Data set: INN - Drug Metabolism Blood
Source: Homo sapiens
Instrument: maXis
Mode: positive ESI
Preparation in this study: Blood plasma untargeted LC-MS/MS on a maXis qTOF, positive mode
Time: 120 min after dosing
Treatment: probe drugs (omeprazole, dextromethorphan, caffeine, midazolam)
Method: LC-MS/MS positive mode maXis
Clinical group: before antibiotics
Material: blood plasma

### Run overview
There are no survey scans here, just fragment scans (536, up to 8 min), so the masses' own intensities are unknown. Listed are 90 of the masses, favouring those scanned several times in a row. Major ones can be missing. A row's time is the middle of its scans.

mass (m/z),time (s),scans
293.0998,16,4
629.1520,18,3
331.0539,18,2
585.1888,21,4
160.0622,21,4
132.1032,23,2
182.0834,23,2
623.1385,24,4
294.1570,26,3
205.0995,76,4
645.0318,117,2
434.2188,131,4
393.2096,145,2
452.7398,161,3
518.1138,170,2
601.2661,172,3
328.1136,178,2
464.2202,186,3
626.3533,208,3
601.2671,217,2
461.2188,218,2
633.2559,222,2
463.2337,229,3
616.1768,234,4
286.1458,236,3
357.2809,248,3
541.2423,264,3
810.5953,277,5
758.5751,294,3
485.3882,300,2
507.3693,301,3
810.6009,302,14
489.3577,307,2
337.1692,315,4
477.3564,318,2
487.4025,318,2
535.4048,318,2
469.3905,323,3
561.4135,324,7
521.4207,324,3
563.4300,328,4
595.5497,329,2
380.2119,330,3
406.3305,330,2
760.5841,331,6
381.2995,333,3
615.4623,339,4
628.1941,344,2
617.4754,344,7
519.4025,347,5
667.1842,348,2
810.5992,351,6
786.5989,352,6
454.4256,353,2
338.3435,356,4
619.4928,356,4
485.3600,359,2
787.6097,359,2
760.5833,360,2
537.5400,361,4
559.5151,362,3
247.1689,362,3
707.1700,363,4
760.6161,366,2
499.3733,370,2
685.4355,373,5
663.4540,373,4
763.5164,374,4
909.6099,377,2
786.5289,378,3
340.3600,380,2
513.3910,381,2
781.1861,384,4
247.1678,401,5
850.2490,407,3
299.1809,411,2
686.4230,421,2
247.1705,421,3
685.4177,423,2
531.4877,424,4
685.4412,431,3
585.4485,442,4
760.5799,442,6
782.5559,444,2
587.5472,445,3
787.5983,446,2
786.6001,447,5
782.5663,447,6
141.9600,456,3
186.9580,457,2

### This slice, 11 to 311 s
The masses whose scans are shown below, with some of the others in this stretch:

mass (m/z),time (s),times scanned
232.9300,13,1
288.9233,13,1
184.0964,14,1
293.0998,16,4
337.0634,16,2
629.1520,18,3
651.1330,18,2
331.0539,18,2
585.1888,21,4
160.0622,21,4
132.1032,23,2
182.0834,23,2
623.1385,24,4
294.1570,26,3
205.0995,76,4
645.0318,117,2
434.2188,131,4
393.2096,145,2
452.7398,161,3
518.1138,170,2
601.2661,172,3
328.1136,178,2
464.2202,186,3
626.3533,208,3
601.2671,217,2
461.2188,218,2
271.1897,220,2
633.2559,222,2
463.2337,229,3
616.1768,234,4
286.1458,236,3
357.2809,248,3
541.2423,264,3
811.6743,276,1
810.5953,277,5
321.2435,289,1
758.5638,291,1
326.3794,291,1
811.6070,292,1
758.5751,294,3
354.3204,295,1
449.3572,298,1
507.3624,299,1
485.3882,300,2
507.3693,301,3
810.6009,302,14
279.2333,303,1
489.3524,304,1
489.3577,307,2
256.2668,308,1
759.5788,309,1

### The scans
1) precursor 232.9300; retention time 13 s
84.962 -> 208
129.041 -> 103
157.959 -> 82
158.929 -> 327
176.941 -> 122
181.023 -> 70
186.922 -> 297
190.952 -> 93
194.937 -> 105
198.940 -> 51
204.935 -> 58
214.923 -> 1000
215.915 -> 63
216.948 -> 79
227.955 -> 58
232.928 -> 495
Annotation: Likely inorganic or metal-containing ion. This scan alone may not settle the call.

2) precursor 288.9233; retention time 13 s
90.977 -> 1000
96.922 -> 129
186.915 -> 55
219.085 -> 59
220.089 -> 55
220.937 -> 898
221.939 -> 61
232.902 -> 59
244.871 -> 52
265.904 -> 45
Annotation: Likely inorganic or metal-containing ion.

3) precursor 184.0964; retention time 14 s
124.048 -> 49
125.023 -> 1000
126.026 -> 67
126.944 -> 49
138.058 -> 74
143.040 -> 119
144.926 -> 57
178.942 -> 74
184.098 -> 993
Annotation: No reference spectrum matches. Formula candidates: C9H14NO3+, score 0.22. Neutral losses: C3H9N to 125.023.

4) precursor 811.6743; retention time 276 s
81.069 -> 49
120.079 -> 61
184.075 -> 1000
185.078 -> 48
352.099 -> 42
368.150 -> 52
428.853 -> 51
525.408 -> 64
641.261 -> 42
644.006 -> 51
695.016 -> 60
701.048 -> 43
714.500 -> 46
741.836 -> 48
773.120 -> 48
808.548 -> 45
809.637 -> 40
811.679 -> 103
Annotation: A weak lead: SM 42:3;O2, C47H91N2O6P, [M+H]+. This scan alone may not settle the call.
Fragment ions: 81.069 = C6H9+

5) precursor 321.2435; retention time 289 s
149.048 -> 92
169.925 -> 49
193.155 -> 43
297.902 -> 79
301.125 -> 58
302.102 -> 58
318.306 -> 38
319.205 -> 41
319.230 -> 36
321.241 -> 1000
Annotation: Ion formula C20H33O3+; adduct and structure open. This scan alone may not settle the call.

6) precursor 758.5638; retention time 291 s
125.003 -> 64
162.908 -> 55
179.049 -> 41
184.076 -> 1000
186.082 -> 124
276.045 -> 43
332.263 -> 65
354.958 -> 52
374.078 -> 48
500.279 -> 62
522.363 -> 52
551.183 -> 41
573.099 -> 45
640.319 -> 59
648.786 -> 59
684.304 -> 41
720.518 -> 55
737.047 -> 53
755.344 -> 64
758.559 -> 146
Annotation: Best ion formula, uncertain: C42H81NO8P+.
Fragment ions: 184.076 = C12H10NO+

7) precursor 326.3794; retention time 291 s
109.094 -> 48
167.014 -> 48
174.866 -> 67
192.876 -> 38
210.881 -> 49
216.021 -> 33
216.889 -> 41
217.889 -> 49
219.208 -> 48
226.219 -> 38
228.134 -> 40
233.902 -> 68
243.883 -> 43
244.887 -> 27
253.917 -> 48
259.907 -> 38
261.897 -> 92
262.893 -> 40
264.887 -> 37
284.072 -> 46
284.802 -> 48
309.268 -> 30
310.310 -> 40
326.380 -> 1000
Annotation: Best ion formula, uncertain: C22H48N+. This scan alone may not settle the call.

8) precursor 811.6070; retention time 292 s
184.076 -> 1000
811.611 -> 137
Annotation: A weak lead: PC 38:4, C46H84NO8P, [M+H]+. The selected precursor is its M+1 isotope peak.

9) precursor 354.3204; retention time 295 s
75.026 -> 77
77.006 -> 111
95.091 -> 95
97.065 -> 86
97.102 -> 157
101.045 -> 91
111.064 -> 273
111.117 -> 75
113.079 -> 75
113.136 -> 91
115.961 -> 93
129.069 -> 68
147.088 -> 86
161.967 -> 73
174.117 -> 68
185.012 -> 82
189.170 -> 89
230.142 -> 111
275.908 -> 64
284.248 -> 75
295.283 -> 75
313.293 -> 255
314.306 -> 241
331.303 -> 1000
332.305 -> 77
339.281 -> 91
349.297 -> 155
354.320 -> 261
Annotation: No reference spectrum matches. Formula: undetermined. Low-mass fragments fit 111.117 C8H15+, 97.102 C7H13+.

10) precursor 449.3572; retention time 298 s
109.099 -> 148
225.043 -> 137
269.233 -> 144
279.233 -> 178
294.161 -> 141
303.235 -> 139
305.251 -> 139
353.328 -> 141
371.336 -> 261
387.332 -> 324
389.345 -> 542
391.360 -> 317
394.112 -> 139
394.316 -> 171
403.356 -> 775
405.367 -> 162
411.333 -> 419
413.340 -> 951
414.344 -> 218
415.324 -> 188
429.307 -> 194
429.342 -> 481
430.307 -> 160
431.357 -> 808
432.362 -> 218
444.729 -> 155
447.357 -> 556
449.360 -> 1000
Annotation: Best ion formula, uncertain: C28H49O4+. This scan alone may not settle the call.

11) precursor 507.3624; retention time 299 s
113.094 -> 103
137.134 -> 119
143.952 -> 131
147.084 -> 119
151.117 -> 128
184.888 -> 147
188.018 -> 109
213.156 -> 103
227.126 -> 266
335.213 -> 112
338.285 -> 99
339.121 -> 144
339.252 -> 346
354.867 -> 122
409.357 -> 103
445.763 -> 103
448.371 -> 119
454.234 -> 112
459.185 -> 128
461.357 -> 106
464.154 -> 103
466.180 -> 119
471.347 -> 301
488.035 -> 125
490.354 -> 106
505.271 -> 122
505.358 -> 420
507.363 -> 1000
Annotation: Best ion formula, uncertain: C28H52NaO6+. This scan alone may not settle the call. Much of the strong signal is not assigned to this ion.

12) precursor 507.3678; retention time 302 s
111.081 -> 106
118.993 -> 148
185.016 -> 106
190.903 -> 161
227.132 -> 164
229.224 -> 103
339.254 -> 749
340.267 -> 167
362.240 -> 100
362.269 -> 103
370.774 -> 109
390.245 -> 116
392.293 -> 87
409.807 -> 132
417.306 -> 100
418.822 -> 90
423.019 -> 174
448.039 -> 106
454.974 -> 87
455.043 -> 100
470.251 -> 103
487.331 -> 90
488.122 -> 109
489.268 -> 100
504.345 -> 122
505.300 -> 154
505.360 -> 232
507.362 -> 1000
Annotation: Best ion formula, uncertain: C28H52NaO6+. This scan alone may not settle the call.

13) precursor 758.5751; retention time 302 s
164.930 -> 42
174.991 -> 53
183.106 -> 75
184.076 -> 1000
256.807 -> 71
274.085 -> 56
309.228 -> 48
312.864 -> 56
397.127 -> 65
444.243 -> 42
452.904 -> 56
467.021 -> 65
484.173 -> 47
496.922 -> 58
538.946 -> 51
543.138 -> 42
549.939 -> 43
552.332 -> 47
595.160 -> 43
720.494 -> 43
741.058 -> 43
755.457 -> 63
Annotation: Best ion formula, uncertain: C42H81NO8P+.
Fragment ions: 184.076 = C12H10NO+

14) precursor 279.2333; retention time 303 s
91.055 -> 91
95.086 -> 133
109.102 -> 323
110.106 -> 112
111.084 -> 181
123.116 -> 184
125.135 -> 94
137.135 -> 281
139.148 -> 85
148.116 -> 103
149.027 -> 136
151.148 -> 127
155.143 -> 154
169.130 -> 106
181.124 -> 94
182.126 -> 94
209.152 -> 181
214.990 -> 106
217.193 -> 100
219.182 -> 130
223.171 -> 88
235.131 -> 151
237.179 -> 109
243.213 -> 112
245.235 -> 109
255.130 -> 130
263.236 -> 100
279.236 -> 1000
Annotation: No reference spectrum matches. Formula: undetermined. Neutral losses: 2 H2O to 243.213, C4H8 to 223.171. Low-mass fragments fit 139.148 C10H19+, 109.102 C8H13+, 95.086 C7H11+.

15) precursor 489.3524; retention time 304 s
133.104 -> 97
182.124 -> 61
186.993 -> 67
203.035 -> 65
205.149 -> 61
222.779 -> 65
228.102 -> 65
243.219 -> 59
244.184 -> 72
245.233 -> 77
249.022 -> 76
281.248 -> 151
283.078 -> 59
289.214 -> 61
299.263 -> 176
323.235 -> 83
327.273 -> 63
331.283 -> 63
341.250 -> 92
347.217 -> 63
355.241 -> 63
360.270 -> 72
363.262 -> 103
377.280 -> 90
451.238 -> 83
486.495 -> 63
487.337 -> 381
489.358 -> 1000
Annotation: Best ion formula, uncertain: C30H49O5+. This scan alone may not settle the call.

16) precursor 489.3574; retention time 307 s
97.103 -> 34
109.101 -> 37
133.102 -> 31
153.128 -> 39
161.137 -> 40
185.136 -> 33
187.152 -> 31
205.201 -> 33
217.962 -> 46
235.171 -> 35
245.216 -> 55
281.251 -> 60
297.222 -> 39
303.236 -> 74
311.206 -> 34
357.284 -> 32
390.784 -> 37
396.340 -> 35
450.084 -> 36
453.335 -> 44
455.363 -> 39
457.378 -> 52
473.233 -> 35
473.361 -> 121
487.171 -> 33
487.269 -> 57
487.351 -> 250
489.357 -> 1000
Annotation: Best ion formula, uncertain: C30H49O5+.

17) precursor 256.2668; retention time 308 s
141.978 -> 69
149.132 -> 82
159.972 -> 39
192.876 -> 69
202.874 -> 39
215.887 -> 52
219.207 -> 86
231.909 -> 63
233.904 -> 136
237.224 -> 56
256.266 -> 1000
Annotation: Best ion formula, uncertain: C16H34NO+. This scan alone may not settle the call.

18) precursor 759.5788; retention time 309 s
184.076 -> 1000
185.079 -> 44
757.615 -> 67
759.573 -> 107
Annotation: A weak lead: PC 34:2, C42H80NO8P, [M+H]+. The selected precursor is its M+1 isotope peak.

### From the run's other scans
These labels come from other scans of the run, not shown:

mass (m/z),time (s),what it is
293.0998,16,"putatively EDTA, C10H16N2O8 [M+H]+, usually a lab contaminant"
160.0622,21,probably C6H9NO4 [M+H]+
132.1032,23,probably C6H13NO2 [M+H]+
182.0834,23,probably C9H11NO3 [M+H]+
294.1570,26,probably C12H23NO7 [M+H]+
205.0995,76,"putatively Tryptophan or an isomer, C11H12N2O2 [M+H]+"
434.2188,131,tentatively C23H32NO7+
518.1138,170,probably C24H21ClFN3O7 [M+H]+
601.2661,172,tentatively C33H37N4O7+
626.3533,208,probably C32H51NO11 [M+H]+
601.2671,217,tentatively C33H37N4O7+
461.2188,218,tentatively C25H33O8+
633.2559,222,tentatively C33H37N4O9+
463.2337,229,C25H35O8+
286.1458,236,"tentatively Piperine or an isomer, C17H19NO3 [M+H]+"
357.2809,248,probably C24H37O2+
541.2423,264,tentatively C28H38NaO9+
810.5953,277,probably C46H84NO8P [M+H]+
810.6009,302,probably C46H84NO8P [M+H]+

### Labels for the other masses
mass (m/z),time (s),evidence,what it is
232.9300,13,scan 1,probably an inorganic or metal-containing ion
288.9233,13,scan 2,probably an inorganic or metal-containing ion
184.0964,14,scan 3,unknown
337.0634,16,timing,"probably [M+2Na-H]+ of the molecule that gives 293.0998 (putatively EDTA), usually a lab contaminant"
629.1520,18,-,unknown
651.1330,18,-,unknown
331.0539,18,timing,"probably [M+K]+ of the molecule that gives 293.0998 (putatively EDTA), usually a lab contaminant"
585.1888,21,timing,"probably [2M+H]+ of the molecule that gives 293.0998 (putatively EDTA), usually a lab contaminant"
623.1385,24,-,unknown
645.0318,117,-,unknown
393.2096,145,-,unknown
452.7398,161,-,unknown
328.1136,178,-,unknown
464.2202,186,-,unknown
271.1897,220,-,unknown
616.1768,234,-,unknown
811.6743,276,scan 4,"tentatively SM 42:3;O2, C47H91N2O6P [M+H]+"
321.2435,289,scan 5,probably C20H33O3+
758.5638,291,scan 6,tentatively C42H81NO8P+
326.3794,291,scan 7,tentatively C22H48N+
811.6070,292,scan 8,perhaps an isotope peak of C46H85NO8P+
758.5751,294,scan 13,tentatively C42H81NO8P+
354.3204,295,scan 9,unknown
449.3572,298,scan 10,tentatively C28H49O4+
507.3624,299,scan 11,tentatively C28H52NaO6+ (the spectrum may be mixed)
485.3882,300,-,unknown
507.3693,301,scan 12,tentatively C28H52NaO6+
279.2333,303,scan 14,unknown
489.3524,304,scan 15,tentatively C30H49O5+
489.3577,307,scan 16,tentatively C30H49O5+
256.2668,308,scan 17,tentatively C16H34NO+
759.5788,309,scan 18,perhaps an isotope peak of C42H81NO8P+

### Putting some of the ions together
- At 16 s, 4 masses probably come from one molecule, putatively EDTA (C10H16N2O8), usually a lab contaminant: 293.0998 [M+H]+, 331.0539 [M+K]+, 337.0634 [M+2Na-H]+ and 585.1888 [2M+H]+.